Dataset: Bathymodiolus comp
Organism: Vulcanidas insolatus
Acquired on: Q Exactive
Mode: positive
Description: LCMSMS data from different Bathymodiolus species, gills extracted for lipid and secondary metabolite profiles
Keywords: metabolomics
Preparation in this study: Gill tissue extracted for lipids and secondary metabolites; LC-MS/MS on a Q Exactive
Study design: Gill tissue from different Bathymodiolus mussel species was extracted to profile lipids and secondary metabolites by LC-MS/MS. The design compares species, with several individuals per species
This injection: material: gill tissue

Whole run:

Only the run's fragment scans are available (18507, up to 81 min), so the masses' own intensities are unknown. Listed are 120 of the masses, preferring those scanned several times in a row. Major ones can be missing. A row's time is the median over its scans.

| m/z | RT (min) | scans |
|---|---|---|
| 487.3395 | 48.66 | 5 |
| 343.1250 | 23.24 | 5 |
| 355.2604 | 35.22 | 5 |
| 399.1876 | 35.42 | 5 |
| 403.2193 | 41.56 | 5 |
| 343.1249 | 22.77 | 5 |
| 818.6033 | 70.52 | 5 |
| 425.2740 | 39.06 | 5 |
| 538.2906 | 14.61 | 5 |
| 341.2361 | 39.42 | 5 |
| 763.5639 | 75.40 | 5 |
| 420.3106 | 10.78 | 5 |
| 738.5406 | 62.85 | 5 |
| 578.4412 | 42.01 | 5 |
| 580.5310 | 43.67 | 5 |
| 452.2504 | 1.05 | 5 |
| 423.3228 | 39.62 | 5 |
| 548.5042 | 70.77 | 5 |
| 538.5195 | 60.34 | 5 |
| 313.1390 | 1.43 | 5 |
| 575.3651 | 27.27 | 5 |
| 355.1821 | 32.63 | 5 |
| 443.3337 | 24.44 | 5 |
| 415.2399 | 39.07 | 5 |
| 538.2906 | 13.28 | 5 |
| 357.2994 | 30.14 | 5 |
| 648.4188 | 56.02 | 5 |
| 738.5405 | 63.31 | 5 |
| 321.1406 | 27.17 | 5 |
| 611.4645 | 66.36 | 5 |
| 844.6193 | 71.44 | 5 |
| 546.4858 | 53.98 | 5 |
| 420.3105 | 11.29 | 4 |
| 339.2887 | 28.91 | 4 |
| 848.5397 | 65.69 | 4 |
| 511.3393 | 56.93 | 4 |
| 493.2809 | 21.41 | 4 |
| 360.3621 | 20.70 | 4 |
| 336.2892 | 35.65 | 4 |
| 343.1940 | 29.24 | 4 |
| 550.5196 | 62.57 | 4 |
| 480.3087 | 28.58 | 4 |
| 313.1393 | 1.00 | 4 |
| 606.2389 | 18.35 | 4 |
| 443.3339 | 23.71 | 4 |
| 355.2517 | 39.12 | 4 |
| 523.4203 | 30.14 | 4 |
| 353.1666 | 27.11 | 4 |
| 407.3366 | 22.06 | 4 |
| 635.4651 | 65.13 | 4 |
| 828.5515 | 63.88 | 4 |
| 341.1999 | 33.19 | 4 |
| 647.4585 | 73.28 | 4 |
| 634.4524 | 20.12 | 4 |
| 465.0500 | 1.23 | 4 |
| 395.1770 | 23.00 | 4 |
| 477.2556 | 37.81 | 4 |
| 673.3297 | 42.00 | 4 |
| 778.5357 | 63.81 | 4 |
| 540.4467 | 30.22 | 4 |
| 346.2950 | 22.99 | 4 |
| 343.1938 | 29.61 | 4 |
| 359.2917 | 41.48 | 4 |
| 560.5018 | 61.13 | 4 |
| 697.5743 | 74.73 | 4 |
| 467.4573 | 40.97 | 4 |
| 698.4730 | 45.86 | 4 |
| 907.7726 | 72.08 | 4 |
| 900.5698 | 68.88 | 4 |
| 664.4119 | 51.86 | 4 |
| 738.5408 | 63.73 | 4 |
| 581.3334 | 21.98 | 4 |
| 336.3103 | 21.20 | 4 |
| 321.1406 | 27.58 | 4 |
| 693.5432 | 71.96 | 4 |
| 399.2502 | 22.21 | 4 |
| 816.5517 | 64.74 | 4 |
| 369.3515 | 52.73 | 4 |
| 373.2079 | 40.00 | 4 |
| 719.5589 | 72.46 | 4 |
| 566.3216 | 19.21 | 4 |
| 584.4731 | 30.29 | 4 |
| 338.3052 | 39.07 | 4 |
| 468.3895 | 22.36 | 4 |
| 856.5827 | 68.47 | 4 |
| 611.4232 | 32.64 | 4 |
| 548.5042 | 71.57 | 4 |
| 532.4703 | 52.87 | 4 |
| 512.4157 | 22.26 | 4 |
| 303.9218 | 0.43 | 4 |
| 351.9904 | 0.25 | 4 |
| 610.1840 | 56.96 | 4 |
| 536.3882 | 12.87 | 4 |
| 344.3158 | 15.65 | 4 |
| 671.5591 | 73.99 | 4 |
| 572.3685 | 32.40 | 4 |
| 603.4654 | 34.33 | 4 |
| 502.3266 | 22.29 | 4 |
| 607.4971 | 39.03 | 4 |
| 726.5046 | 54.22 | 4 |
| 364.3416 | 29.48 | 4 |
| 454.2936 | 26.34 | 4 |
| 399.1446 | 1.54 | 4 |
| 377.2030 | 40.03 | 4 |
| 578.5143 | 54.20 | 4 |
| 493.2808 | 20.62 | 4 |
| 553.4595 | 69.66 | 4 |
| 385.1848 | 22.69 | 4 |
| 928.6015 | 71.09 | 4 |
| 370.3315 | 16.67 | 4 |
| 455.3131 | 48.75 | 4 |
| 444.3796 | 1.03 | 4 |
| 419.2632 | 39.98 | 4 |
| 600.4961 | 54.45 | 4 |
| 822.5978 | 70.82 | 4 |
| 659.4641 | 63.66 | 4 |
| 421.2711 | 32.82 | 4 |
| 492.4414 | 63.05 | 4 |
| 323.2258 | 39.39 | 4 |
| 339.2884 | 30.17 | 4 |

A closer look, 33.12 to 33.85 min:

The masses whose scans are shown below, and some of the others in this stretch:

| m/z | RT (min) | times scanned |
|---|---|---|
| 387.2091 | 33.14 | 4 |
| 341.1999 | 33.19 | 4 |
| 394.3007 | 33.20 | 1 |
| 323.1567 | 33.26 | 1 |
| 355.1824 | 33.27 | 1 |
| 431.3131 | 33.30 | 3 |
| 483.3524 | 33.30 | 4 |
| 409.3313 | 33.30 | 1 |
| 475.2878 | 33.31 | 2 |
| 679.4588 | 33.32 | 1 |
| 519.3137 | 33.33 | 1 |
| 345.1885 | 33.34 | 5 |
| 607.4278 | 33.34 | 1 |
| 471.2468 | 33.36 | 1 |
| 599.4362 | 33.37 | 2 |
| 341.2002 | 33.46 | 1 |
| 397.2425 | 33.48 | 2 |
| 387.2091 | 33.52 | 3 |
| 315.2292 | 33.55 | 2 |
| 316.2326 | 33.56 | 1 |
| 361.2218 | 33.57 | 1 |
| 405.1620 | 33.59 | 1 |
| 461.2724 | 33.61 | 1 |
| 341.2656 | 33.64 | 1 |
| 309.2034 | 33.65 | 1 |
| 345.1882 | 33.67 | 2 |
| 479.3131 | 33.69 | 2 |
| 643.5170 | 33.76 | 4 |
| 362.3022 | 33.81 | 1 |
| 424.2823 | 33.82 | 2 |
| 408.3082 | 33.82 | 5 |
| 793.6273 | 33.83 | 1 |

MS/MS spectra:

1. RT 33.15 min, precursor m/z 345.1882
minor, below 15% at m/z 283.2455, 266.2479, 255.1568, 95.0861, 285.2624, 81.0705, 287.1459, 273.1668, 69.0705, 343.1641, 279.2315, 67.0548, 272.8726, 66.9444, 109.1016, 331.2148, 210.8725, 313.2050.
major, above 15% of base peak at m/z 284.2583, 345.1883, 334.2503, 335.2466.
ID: Best ion formula, uncertain: C15H30NaO7+. This spectrum alone may not be enough to confirm it. Much of the strong signal is not assigned to this ion.

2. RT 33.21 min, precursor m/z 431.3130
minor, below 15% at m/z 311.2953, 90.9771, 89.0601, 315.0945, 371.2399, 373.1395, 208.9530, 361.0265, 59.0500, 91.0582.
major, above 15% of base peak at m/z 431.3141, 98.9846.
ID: A weak lead: MG 22:3, C25H44O4, [M+Na]+. Another ion of the same compound would help confirm this. (p = 0.79).
Fragment ions: 59.0500 C3H7O+; 311.2953 C20H39O2+; 431.3141 precursor

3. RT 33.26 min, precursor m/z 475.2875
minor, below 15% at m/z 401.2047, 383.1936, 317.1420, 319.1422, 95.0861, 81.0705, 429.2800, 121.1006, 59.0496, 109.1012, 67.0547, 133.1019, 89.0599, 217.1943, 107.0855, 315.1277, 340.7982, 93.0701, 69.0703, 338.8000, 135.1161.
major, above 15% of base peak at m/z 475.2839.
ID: Small ions: 133.1019 C10H13+, 109.1012 C8H13+, 107.0855 C8H11+, 95.0861 C7H11+, 93.0701 C7H9+, 89.0599 C4H9O2+, 81.0705 C6H9+, 69.0703 C5H9+, 67.0547 C5H7+, 59.0496 C3H7O+. Possible markers: 89.0599 (polyethylene glycol unit). Formula: undetermined. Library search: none.

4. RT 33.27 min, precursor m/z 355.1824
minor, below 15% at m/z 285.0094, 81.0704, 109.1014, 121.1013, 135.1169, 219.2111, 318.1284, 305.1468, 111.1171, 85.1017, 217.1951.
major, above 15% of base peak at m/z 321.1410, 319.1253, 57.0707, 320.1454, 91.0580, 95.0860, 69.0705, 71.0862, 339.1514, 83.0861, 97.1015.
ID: Neutral losses: H2O + NH3 to 320.1454. Small ions: 135.1169 C10H15+, 121.1013 C9H13+, 111.1171 C8H15+, 109.1014 C8H13+, 97.1015 C7H13+, 95.0860 C7H11+, 85.1017 C6H13+, 83.0861 C6H11+, 81.0704 C6H9+, 71.0862 C5H11+, 69.0705 C5H9+. Formula: undetermined. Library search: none.

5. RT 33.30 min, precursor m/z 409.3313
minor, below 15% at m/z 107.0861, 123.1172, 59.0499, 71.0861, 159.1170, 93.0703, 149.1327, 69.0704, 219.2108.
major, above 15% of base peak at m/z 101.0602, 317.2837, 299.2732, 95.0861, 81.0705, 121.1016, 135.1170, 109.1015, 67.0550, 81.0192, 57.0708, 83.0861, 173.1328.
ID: Comes out with scan 2, and together they fit one molecule, C25H44O4, as [M+Na]+ there and [M+H]+ here. So this ion is probably C25H45O4+.
Fragment ions: 57.0708 C4H9+; 59.0499 C3H7O+; 67.0550 C5H7+; 69.0704 C5H9+; 71.0861 C5H11+; 81.0705 C6H9+; 83.0861 C6H11+; 93.0703 C7H9+; 95.0861 C7H11+; 101.0602 C5H9O2+; 107.0861 C8H11+; 109.1015 C8H13+; 121.1016 C9H13+; 123.1172 C9H15+; 135.1170 C10H15+; 149.1327 C11H17+; 159.1170 C12H15+; 173.1328 C13H17+; 219.2108 C16H27+

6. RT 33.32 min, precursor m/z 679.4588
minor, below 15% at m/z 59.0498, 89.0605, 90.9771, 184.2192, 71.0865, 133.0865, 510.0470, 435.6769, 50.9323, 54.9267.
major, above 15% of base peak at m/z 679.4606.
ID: [M+Na]+ of C33H68O12, probably PPG (11), CC(O)COC(C)COC(C)COC(C)COC(C)COC(C)COC(C)COC(C)COC(C)COC(C)COC(C)CO. Another ion of the same compound would help confirm this. (p = 0.71).
Fragment ions: 59.0498 C3H7O+; 71.0865 C5H11+; 89.0605 C4H9O2+ (piece *COC(C)CO); 133.0865 C6H13O3+; 679.4606 precursor

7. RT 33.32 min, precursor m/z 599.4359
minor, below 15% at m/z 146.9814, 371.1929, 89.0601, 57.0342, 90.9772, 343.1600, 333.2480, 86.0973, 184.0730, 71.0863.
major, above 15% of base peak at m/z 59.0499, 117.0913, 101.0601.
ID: C30H63O11+; most likely C30H62O11 as [M+H]+. No structure assigned. (p = 0.85). Likely class: Organooxygen compounds.
Fragment ions: 57.0342 C3H5O+; 59.0499 C3H7O+; 89.0601 C4H9O2+; 101.0601 C5H9O2+; 117.0913 C6H13O2+; 371.1929 C15H31O10+
Candidates for C30H62O11 [M+H]+, with the chance of each: PPG (10), CC(O)COC(C)COC(C)COC(C)COC(C)COC(C)COC(C)COC(C)COC(C)COC(C)CO 0.24; other 0.76

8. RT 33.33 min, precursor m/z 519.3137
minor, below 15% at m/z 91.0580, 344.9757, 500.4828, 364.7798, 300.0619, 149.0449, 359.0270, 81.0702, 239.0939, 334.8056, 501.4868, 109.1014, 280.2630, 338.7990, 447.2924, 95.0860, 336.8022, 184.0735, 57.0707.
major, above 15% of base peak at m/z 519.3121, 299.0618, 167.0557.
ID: Likely siloxane background ion. A better scan would help confirm this. (p = 0.93)

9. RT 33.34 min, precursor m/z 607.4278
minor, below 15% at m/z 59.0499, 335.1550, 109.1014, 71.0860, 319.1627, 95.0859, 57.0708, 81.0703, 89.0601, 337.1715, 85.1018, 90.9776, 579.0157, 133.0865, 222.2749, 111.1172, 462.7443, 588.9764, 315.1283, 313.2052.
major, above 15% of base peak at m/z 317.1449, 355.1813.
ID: Small ions: 133.0865 C6H13O3+, 111.1172 C8H15+, 109.1014 C8H13+, 95.0859 C7H11+, 89.0601 C4H9O2+, 85.1018 C6H13+, 81.0703 C6H9+, 71.0860 C5H11+. Formula: undetermined. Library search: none.

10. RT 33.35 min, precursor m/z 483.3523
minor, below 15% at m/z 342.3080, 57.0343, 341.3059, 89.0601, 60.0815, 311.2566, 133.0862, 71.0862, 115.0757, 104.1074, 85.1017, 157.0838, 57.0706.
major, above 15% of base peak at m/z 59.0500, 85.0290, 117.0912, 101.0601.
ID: Tentatively PPG (8), CC(O)COC(C)COC(C)COC(C)COC(C)COC(C)COC(C)COC(C)CO (C24H50O9, [M+H]+). (p = 0.50). Likely class: Organooxygen compounds.
Fragment ions: 57.0343 C3H5O+; 59.0500 C3H7O+; 71.0862 C5H11+; 85.0290 C4H5O2+; 89.0601 C4H9O2+; 101.0601 C5H9O2+; 115.0757 C6H11O2+; 117.0912 C6H13O2+; 133.0862 C6H13O3+; 341.3059 C21H41O3+
Candidates for C24H50O9 [M+H]+, with the chance of each: PPG (8), CC(O)COC(C)COC(C)COC(C)COC(C)COC(C)COC(C)COC(C)CO 0.50; CC(O)COC(C)COC(C)COC(C)COCC(C)OCC(C)OCC(C)OCC(C)O 0.07; CC(O)COCC(C)OC(C)(C)OC(C)COCC(C)OC(C)(C)OC(C)COCC(C)O 0.03; other 0.40

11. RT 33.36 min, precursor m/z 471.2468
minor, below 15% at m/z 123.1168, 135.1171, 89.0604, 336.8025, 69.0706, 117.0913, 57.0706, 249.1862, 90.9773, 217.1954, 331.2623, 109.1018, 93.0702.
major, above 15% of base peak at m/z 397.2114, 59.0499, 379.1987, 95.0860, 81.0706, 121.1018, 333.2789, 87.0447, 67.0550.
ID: Small ions: 135.1171 C10H15+, 123.1168 C9H15+, 121.1018 C9H13+, 117.0913 C6H13O2+, 109.1018 C8H13+, 95.0860 C7H11+, 93.0702 C7H9+, 89.0604 C4H9O2+, 87.0447 C4H7O2+, 81.0706 C6H9+, 69.0706 C5H9+, 67.0550 C5H7+, 57.0706 C4H9+. Formula: undetermined. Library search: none.

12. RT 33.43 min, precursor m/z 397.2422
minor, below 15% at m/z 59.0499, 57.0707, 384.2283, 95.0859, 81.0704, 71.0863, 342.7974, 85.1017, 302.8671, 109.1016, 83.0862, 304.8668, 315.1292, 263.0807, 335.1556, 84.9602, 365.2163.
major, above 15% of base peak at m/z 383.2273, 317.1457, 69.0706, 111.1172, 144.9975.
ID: Small ions: 111.1172 C8H15+, 109.1016 C8H13+, 95.0859 C7H11+, 85.1017 C6H13+, 83.0862 C6H11+, 81.0704 C6H9+, 71.0863 C5H11+, 69.0706 C5H9+. Formula: undetermined. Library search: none.

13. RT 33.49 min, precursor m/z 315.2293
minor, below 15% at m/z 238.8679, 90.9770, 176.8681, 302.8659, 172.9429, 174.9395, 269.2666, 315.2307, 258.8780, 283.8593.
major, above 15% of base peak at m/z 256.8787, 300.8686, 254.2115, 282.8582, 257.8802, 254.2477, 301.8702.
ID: The ion is C19H32NaO2+. Another ion of the same compound would help confirm this. Much of the strong signal is not assigned to this ion.

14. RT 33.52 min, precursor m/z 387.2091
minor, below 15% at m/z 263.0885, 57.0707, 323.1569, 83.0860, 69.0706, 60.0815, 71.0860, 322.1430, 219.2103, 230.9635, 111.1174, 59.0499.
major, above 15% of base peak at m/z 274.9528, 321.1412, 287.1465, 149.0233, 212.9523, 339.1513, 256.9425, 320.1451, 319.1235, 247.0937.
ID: Small ions: 111.1174 C8H15+, 83.0860 C6H11+, 71.0860 C5H11+, 69.0706 C5H9+, 60.0815 C3H10N+. Formula: undetermined. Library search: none.

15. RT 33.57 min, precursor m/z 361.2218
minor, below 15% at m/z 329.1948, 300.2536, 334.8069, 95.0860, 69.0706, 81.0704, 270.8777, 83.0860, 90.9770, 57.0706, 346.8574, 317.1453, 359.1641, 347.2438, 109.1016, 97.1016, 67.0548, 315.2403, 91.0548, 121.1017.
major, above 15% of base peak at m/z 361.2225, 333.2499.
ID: Small ions: 121.1017 C9H13+, 109.1016 C8H13+, 97.1016 C7H13+, 95.0860 C7H11+, 91.0548 C7H7+, 83.0860 C6H11+, 81.0704 C6H9+, 69.0706 C5H9+, 67.0548 C5H7+. Formula: undetermined. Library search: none.

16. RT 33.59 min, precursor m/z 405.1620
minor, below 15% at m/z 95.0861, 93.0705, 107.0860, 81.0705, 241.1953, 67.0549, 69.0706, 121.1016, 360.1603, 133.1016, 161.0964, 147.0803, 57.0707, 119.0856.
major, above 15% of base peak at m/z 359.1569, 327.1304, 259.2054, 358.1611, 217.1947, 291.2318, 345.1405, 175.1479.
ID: Neutral losses: CH2O2 to 359.1569. Small ions: 133.1016 C10H13+, 121.1016 C9H13+, 119.0856 C9H11+, 107.0860 C8H11+, 95.0861 C7H11+, 93.0705 C7H9+, 81.0705 C6H9+, 69.0706 C5H9+, 67.0549 C5H7+. Formula: undetermined. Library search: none.

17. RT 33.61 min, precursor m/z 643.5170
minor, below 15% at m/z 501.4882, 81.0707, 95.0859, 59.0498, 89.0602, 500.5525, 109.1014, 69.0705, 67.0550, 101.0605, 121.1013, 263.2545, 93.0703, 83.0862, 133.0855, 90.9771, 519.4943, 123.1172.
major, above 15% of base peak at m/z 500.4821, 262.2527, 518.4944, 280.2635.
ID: The ion is C36H72N2O5P+.

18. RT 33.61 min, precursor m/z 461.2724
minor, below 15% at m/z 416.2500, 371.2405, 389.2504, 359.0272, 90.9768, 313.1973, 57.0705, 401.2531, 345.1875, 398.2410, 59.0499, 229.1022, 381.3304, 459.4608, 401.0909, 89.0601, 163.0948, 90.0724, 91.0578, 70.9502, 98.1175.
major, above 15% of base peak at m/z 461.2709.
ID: Best ion formula, uncertain: C21H42NaO9+. This spectrum alone may not be enough to confirm it.

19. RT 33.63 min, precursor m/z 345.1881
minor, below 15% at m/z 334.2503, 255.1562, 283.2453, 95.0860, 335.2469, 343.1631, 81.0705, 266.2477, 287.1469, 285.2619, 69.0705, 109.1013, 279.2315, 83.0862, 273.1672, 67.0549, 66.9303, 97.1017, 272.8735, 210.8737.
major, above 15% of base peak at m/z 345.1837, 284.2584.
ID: Small ions: 109.1013 C8H13+, 95.0860 C7H11+, 83.0862 C6H11+, 81.0705 C6H9+, 69.0705 C5H9+, 67.0549 C5H7+. Formula: undetermined. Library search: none.

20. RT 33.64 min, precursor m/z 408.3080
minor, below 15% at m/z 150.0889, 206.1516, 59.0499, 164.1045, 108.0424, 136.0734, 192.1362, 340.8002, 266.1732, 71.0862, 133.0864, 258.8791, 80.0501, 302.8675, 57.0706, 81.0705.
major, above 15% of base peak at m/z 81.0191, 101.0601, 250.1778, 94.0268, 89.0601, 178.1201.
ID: Small ions: 133.0864 C6H13O3+, 101.0601 C5H9O2+, 89.0601 C4H9O2+, 81.0705 C6H9+, 80.0501 C5H6N+, 71.0862 C5H11+, 59.0499 C3H7O+, 57.0706 C4H9+. Possible markers: 89.0601 (polyethylene glycol unit). Formula: undetermined. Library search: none.

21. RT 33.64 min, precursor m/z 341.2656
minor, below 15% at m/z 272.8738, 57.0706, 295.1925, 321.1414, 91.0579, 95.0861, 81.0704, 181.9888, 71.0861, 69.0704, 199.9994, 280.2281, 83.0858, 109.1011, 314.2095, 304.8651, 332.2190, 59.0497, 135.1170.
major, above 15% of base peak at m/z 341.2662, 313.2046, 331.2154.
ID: Small ions: 135.1170 C10H15+, 109.1011 C8H13+, 95.0861 C7H11+, 83.0858 C6H11+, 81.0704 C6H9+, 71.0861 C5H11+, 69.0704 C5H9+, 59.0497 C3H7O+. Formula: undetermined. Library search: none.

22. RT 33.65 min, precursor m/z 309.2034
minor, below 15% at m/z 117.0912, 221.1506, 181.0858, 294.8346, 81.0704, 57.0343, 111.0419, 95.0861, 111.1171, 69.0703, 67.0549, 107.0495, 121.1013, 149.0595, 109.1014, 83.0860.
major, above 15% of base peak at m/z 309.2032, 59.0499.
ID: Tentatively 2,2,4-Trimethyl-1,3-pentadienol diisobutyrate, CC(C)C(=O)OCC(C)(C)C(OC(=O)C(C)C)C(C)C (C16H30O4, [M+Na]+). (p = 0.51).
Fragment ions: 57.0343 C3H5O+; 59.0499 C3H7O+; 81.0704 C6H9+; 95.0861 C7H11+; 111.0419 C4H8NaO2+; 111.1171 C8H15+; 117.0912 C6H13O2+; 309.2032 precursor
Candidates for C16H30O4 [M+Na]+, with the chance of each: 2,2,4-Trimethyl-1,3-pentadienol diisobutyrate, CC(C)C(=O)OCC(C)(C)C(OC(=O)C(C)C)C(C)C 0.51; other 0.49

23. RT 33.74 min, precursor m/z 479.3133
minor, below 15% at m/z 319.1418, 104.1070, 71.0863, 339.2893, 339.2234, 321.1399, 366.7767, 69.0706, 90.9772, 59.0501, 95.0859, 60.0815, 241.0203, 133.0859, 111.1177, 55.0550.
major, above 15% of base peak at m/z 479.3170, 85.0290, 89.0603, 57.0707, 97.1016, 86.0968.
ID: Small ions: 133.0859 C6H13O3+, 111.1177 C8H15+, 104.1070 C5H14NO+, 97.1016 C7H13+, 95.0859 C7H11+, 89.0603 C4H9O2+, 86.0968 C5H12N+, 85.0290 C4H5O2+, 69.0706 C5H9+, 60.0815 C3H10N+. Possible markers: 104.1070 (choline), 89.0603 (polyethylene glycol unit), 85.0290 (the acylcarnitine marker). Formula: undetermined. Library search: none.

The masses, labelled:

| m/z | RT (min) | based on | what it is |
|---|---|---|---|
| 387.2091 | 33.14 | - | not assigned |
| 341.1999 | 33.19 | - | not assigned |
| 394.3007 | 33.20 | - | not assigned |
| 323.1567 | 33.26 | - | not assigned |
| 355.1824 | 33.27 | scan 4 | not assigned |
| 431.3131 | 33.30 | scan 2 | tentatively MG 22:3, C25H44O4 [M+Na]+ |
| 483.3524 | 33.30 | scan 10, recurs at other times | tentatively PPG (8), C24H50O9 [M+H]+, usually a lab contaminant (perhaps background, or a peak's tail) |
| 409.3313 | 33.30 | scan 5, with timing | probably [M+H]+ of the molecule that gives 431.3131 (tentatively MG 22:3) |
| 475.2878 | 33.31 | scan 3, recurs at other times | not assigned (perhaps background, or a peak's tail) |
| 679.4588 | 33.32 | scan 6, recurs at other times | likely PPG (11), C33H68O12 [M+Na]+, usually a lab contaminant (perhaps background, or a peak's tail) |
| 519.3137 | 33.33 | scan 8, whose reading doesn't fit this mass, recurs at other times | not assigned (perhaps background, or a peak's tail) |
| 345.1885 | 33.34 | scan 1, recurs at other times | tentatively C15H30NaO7+ (the spectrum may be mixed) (perhaps background, or a peak's tail) |
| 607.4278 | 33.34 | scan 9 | not assigned |
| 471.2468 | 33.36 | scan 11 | not assigned |
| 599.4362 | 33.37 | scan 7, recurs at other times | probably C30H62O11 [M+H]+ (perhaps background, or a peak's tail) |
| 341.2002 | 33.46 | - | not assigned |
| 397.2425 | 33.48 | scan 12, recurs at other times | not assigned (perhaps background, or a peak's tail) |
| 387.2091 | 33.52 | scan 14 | not assigned |
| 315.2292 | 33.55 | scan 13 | probably C19H32NaO2+ (the spectrum may be mixed) |
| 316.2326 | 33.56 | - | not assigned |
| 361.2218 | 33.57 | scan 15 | not assigned |
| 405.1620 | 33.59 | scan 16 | not assigned |
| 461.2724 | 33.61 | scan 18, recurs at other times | tentatively C21H42NaO9+ (perhaps background, or a peak's tail) |
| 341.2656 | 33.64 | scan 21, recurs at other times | not assigned (perhaps background, or a peak's tail) |
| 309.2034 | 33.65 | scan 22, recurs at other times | tentatively 2,2,4-Trimethyl-1,3-pentadienol diisobutyrate, C16H30O4 [M+Na]+, usually a lab contaminant (perhaps background, or a peak's tail) |
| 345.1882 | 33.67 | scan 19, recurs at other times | not assigned (perhaps background, or a peak's tail) |
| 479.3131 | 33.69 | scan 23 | not assigned |
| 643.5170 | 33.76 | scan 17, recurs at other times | probably C36H72N2O5P+ (perhaps background, or a peak's tail) |
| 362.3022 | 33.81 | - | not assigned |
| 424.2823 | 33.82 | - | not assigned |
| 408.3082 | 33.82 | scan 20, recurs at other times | not assigned (perhaps background, or a peak's tail) |
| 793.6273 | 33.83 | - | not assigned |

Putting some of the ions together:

- At 33.30 min, 2 masses probably come from one molecule, tentatively MG 22:3 (C25H44O4): 431.3131 [M+Na]+ and 409.3313 [M+H]+.